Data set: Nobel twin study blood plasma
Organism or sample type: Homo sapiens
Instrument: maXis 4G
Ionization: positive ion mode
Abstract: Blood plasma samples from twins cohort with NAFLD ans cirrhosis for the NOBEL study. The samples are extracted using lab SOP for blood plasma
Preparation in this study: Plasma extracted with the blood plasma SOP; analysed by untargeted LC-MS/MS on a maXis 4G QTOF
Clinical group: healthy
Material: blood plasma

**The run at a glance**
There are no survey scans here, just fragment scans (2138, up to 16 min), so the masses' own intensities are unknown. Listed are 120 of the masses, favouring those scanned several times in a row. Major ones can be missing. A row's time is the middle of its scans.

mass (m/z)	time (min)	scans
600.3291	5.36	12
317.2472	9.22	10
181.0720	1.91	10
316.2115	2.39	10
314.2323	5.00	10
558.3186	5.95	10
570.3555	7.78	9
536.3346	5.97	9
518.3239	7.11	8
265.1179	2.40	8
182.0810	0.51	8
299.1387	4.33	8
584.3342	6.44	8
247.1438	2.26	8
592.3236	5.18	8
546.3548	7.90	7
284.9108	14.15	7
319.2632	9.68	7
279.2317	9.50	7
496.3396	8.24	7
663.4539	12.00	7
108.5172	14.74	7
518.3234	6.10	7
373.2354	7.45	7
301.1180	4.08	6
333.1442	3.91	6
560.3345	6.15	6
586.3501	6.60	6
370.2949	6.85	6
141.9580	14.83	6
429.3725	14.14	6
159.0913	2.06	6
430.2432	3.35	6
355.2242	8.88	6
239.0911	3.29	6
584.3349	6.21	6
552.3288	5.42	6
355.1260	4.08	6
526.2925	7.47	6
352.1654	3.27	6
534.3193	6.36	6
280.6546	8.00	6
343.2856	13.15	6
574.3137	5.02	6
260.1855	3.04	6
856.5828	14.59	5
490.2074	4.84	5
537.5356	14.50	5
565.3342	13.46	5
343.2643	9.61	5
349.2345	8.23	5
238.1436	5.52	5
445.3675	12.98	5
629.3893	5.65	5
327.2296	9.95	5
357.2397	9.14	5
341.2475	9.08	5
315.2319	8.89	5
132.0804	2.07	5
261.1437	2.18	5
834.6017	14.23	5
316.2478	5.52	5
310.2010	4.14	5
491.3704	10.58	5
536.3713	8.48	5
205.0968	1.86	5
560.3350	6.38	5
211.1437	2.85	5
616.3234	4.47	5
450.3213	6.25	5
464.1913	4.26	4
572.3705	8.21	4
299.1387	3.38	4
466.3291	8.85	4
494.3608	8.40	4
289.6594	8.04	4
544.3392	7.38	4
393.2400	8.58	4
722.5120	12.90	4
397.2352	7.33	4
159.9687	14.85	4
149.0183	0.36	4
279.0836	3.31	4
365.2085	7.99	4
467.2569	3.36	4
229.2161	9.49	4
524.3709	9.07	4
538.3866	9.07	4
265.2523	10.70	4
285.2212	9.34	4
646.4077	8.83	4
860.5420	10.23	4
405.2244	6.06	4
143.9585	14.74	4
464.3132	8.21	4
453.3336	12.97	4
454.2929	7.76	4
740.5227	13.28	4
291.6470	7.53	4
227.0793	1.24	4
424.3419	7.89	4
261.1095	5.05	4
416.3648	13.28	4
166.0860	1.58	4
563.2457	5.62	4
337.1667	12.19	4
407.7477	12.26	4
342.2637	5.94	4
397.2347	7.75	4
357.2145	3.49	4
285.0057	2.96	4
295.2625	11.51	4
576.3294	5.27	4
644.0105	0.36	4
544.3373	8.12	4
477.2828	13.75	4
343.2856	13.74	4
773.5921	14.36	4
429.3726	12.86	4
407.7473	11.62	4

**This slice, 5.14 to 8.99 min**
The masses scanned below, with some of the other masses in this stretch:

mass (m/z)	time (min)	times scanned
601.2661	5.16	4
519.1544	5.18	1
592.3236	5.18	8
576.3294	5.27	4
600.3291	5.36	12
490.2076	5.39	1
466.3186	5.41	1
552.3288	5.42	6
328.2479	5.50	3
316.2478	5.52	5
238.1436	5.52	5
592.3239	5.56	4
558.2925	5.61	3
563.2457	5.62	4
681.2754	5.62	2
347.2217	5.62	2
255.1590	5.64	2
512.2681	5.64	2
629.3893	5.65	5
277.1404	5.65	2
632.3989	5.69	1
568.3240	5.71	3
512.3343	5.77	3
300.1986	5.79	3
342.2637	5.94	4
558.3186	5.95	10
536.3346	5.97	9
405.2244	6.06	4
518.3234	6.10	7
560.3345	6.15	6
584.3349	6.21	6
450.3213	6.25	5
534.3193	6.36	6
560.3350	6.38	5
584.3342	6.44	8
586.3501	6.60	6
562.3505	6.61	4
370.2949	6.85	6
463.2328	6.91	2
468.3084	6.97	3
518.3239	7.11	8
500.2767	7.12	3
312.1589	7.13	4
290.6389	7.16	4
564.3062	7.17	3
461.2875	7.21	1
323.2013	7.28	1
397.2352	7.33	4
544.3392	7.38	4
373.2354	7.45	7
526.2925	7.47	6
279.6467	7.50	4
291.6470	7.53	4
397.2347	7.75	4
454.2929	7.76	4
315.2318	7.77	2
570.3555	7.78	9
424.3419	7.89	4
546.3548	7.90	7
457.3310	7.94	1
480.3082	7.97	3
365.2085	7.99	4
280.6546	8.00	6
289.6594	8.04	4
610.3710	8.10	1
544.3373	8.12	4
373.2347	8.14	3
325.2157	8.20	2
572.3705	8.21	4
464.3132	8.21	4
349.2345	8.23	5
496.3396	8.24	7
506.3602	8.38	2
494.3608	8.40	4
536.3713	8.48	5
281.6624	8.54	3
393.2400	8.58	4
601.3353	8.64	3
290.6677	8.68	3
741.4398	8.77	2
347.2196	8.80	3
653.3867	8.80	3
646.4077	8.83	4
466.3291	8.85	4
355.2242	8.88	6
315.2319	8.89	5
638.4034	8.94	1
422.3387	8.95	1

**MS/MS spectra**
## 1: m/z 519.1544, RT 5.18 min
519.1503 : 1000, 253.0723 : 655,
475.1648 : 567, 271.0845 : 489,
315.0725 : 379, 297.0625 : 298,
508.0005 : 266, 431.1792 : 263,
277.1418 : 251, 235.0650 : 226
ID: Mass differences fit CO2 to 475.1648. Formula: undetermined. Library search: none.

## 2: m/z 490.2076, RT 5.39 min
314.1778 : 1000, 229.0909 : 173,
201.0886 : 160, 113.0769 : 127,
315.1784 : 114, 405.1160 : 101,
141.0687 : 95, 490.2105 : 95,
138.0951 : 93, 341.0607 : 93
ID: Tentative composition C25H32NO9+. A better scan would help confirm this.

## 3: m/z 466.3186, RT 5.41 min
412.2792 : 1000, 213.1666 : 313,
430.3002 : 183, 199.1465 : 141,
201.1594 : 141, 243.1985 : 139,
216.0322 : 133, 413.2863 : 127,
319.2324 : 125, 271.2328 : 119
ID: Formula: undetermined. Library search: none.

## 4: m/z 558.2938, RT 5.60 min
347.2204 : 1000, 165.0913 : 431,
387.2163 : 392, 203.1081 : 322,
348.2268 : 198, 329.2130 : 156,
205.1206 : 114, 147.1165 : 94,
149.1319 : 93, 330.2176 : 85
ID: Small ions: 149.1319 C11H17+, 147.1165 C11H15+. Formula: undetermined. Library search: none.

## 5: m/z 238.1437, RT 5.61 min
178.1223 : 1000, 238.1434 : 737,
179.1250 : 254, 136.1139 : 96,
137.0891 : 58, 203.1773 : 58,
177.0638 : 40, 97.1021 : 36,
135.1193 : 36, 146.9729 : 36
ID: C13H20NO3+; most likely C13H19NO3 as [M+H]+. No structure assigned. A better scan would help confirm this.
Fragment ions: 238.1434 precursor; 178.1223 C11H16NO+ (C2H4O2 lost)

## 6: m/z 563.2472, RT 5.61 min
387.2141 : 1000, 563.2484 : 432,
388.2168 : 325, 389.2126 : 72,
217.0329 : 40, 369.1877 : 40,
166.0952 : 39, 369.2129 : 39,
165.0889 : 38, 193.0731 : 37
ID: Tentative composition C27H40NaO11+. A better scan would help confirm this.
Fragment ions: 563.2484 precursor; 389.2126 C17H34NaO8+ (C10H6O3 lost); 387.2141 C21H32NaO5+ (C6H8O6 lost)

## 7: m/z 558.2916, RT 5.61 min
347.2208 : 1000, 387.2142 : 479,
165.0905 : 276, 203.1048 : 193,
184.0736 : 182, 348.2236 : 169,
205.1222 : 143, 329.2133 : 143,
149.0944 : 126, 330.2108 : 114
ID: C27H44NO11+; most likely C27H40O11 as [M+NH4]+. No structure assigned.
Fragment ions: 347.2208 C21H31O4+; 329.2133 C24H27N+•; 205.1222 C13H17O2+; 165.0905 C10H13O2+

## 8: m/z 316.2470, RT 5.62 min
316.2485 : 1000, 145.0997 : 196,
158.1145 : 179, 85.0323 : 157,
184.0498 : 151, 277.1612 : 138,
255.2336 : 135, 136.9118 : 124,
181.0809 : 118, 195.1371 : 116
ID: Tentative composition C17H34NO4+. A better scan would help confirm this.

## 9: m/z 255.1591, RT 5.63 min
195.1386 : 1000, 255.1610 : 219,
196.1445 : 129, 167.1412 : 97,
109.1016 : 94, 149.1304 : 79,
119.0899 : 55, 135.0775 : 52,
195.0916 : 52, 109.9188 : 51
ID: Tentative composition C14H23O4+.

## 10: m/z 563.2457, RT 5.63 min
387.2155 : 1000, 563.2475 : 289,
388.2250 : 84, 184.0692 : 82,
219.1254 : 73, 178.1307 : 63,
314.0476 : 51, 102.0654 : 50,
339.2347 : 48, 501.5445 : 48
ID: Elutes with scan 7, and the two masses fit one molecule, C27H40O11, as [M+NH4]+ there and [M+Na]+ here. So this ion is probably C27H40NaO11+.
Fragment ions: 563.2475 precursor; 387.2155 C23H31O5+ (C4H9NaO6 lost)

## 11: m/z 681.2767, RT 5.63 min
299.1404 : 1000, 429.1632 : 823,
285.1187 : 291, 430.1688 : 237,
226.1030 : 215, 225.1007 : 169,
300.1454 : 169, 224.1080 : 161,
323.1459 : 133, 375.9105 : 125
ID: Formula: undetermined. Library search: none.

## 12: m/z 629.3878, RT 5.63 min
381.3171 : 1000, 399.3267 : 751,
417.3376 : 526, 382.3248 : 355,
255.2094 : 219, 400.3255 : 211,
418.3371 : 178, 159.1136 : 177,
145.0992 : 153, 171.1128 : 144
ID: Tentative composition C33H57O11+. A better scan would help confirm this.

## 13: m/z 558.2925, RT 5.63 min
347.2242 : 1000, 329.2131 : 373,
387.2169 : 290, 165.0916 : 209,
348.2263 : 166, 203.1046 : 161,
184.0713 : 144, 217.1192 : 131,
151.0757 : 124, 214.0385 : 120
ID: Tentative composition C27H44NO11+. A better scan would help confirm this.
Fragment ions: 347.2242 C24H29NO+•; 329.2131 C24H27N+•; 151.0757 C9H11O2+

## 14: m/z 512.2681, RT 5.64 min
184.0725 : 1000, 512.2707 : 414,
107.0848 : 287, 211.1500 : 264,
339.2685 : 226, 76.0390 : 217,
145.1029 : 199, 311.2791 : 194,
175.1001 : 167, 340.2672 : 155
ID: Small ions: 107.0848 C8H11+, 76.0390 C2H6NO2+. Formula: undetermined. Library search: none.

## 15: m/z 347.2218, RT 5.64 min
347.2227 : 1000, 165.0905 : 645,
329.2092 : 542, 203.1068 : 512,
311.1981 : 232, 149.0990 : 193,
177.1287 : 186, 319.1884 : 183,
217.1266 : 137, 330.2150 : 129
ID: C21H31O4+; most likely C21H30O4 as [M+H]+. No structure assigned. A better scan would help confirm this.
Fragment ions: 347.2227 precursor; 329.2092 C21H29O3+ (H2O lost); 319.1884 C19H27O4+ (C2H4 lost); 203.1068 C13H15O2+ (C8H16O2 lost); 165.0905 C10H13O2+ (C11H18O2 lost)
Candidates for C21H30O4 [M+H]+, with the chance of each: 0.29 7'-carboxy-alpha-tocotrienol, CC(=CCCC1(C)CCc2c(C)c(O)c(C)c(C)c2O1)CCC(=O)O; 0.21 CCOC(=O)C(C)=CCCC1(C)CCc2c(C)c(O)c(C)c(C)c2O1; 0.08 CC(=O)Oc1c(C)c(C)c2c(c1C)CCC(C)(CCC1OC1(C)C)O2; 0.42 not listed

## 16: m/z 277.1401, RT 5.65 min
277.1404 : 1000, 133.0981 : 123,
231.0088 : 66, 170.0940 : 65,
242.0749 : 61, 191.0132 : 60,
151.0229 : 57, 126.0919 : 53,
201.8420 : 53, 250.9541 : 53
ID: The ion is C14H22NaO4+. Another ion of the same compound would help confirm this.

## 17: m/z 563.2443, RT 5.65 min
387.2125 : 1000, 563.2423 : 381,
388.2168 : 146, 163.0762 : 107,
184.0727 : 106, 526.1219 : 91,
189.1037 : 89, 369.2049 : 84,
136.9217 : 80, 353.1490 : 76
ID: Comes out with scan 7, and together they fit one molecule, C27H40O11, as [M+NH4]+ there and [M+Na]+ here. That would make the ion C27H40NaO11+.
Fragment ions: 563.2423 precursor; 387.2125 C21H32NaO5+ (C6H8O6 lost); 369.2049 C23H29O4+

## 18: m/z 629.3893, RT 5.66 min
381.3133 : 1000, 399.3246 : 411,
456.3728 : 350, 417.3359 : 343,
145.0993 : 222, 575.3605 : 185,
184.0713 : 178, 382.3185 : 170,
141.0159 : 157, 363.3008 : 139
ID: Tentative composition C33H57O11+. A better scan would help confirm this. Much of the strong signal is not assigned to this ion.

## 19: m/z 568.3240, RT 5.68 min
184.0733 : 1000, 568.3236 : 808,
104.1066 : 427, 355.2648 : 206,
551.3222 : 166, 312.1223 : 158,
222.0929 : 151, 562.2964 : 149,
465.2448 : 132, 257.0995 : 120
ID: Tentative composition C26H51NO10P+. Likely class: Glycerophospholipids.
Fragment ions: 568.3236 precursor; 312.1223 C18H18NO4+; 104.1066 C5H14NO+

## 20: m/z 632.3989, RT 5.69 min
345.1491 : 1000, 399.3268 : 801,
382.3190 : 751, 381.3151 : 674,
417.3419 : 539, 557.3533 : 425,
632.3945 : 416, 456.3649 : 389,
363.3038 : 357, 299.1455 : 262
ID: Mass differences fit C6H8O6 to 456.3649. Formula: undetermined. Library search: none.

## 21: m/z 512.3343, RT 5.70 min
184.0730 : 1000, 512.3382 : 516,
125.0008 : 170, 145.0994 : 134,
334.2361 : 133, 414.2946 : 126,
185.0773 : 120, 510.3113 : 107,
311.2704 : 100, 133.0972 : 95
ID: Small ions: 133.0972 C5H13N2O2+. Formula: undetermined. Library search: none.

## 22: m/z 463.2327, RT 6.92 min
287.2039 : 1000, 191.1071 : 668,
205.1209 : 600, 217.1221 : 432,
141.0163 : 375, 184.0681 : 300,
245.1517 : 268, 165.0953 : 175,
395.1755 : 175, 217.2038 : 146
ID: The ion is C25H35O8+. A better scan would help confirm this.

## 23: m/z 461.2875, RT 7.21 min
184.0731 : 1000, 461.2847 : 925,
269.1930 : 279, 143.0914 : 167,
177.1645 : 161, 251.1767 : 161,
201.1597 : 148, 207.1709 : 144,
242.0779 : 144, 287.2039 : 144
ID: Formula: undetermined. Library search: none.

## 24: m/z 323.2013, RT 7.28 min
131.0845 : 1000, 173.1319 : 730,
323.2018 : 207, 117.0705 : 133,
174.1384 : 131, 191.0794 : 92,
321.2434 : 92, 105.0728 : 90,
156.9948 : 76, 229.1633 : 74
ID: Tentative composition C22H27O2+. A better scan would help confirm this.
Fragment ions: 323.2018 precursor; 173.1319 C13H17+ (C9H10O2 lost); 131.0845 C10H11+ (C12H16O2 lost); 117.0705 C9H9+

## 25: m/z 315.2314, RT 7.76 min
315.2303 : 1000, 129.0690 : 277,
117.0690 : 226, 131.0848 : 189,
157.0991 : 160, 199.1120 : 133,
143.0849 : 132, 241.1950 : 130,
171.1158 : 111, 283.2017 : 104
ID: The ion is C21H31O2+.
Fragment ions: 315.2303 precursor; 241.1950 C18H25+ (C3H6O2 lost); 199.1120 C14H15O+ (C7H16O lost); 171.1158 C13H15+ (C8H16O2 lost); 143.0849 C11H11+ (C10H20O2 lost); 131.0848 C10H11+ (C11H20O2 lost); 129.0690 C10H9+ (C11H22O2 lost); 117.0690 C9H9+ (C12H22O2 lost)

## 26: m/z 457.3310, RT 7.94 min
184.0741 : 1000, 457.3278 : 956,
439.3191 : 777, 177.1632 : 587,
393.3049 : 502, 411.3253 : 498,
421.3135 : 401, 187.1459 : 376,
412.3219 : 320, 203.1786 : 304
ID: Mass differences fit H2O to 439.3191, CH2O2 to 411.3253. Formula: undetermined. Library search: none.

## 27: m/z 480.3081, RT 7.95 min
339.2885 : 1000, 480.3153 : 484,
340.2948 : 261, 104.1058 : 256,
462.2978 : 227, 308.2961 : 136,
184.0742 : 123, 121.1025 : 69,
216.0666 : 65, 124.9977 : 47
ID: The ion is C23H47NO7P+.
Fragment ions: 462.2978 C23H45NO6P+ (H2O lost); 339.2885 C21H39O3+ (C2H8NO4P lost); 104.1058 C5H14NO+

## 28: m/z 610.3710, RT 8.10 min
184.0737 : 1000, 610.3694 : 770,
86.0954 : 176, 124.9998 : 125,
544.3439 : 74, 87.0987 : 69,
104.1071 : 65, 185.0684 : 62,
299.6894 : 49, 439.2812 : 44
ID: C29H57NO10P+; most likely C29H56NO10P as [M+H]+. No structure assigned.
Fragment ions: 610.3694 precursor; 439.2812 C21H44O7P+ (C8H13NO3 lost); 124.9998 C2H6O4P+; 104.1071 C5H14NO+; 86.0954 C5H12N+

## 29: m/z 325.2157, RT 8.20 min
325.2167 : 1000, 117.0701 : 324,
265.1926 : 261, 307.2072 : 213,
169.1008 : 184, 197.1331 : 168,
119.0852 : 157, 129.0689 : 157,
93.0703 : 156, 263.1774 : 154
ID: The ion is C22H29O2+.

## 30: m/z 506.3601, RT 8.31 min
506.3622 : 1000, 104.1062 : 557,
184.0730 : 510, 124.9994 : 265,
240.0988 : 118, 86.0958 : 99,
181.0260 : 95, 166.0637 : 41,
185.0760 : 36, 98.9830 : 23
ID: Level 3: C26H52NO6P | [M+H]+ | LPC O-18:2 or isomer.
Fragment ions: 506.3622 precursor; 181.0260 C5H10O5P+; 166.0637 C12H8N+; 124.9994 C2H6O4P+; 104.1062 C5H14NO+; 98.9830 H4O4P+; 86.0958 C5H12N+

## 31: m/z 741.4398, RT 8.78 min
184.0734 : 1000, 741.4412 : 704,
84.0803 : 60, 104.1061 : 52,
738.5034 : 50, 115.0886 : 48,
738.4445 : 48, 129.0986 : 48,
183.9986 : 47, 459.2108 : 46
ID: Small ions: 104.1061 C5H14NO+, 84.0803 C5H10N+. Formula: undetermined. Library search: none.

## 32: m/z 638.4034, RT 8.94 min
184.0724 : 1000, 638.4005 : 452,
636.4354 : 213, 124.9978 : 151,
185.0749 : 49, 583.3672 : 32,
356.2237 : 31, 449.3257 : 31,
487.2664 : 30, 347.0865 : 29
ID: A weak lead: PC 23:1;O2, C31H60NO10P, [M+H]+. A better scan would help confirm this.

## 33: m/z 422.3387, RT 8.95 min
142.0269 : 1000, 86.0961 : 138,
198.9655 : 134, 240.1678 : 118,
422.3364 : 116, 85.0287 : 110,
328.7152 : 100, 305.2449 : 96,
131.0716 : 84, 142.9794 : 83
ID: Small ions: 86.0961 C5H12N+, 85.0287 C4H5O2+. Formula: undetermined. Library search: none.

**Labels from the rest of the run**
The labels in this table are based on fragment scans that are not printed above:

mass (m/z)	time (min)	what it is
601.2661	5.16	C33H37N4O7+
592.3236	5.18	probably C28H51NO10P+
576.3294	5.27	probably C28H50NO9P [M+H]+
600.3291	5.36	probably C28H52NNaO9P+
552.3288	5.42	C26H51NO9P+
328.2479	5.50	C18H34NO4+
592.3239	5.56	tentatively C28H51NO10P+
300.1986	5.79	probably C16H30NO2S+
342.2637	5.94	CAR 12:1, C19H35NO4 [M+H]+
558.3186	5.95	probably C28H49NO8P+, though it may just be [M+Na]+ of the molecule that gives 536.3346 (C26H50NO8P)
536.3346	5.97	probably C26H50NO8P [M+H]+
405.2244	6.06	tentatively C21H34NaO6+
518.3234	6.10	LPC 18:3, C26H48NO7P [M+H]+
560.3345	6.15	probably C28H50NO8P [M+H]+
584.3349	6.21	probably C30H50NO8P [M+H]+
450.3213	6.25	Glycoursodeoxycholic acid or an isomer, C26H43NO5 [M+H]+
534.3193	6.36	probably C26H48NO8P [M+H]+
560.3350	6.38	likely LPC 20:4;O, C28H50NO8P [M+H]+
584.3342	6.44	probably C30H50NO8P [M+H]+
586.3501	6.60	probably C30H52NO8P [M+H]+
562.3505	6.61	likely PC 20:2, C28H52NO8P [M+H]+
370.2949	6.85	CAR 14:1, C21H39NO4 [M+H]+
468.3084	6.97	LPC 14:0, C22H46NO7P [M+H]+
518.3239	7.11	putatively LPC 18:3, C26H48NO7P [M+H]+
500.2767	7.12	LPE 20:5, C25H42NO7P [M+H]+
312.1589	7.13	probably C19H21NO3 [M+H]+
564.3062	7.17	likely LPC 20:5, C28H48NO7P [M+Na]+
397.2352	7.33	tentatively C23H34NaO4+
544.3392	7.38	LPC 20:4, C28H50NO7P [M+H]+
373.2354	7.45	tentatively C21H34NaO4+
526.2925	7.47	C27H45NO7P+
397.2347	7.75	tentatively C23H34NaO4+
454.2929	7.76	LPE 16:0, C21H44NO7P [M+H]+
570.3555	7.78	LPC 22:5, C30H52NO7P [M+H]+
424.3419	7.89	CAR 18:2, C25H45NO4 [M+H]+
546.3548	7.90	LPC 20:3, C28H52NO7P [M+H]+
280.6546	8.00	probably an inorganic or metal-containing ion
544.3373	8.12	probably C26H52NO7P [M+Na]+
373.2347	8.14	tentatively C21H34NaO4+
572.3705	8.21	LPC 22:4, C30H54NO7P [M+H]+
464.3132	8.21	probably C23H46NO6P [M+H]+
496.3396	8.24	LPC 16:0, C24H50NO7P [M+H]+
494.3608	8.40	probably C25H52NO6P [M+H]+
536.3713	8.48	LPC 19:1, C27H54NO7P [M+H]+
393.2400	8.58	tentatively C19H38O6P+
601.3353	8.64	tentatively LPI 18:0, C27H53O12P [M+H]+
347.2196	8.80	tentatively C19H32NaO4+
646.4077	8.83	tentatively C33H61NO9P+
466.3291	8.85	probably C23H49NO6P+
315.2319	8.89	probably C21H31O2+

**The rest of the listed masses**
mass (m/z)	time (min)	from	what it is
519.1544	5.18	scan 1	not assigned
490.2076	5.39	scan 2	tentatively C25H32NO9+
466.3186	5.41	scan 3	not assigned
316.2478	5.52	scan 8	tentatively C17H34NO4+
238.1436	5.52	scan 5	probably C13H19NO3 [M+H]+
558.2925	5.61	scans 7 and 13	probably C27H40O11 [M+NH4]+
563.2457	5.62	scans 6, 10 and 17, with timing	probably [M+Na]+ of the molecule that gives 558.2925 (C27H40O11)
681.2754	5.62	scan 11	not assigned
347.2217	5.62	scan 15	probably C21H30O4 [M+H]+
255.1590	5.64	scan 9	tentatively C14H23O4+
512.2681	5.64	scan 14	not assigned
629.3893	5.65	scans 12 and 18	tentatively C33H57O11+
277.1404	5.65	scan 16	probably C14H22NaO4+
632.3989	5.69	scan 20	not assigned
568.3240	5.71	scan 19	tentatively C26H51NO10P+
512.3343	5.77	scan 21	not assigned
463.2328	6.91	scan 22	probably C25H35O8+
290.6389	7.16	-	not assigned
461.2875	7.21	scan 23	not assigned
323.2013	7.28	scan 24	tentatively C22H27O2+
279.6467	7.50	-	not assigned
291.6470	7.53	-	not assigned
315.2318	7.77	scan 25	C21H31O2+
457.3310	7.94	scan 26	not assigned
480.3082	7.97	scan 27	C23H47NO7P+
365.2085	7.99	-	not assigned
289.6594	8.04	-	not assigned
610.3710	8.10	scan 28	probably C29H56NO10P [M+H]+
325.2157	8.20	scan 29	probably C22H29O2+
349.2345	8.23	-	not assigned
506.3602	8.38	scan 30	tentatively LPC O-18:2 or an isomer, C26H52NO6P [M+H]+
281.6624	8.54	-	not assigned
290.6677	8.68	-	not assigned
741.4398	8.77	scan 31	not assigned
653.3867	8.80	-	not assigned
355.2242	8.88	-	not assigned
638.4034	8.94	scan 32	tentatively PC 23:1;O2, C31H60NO10P [M+H]+
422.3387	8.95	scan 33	not assigned

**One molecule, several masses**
- At 5.61 min, 2 masses probably come from one molecule, C27H40O11: 558.2925 [M+NH4]+ and 563.2457 [M+Na]+.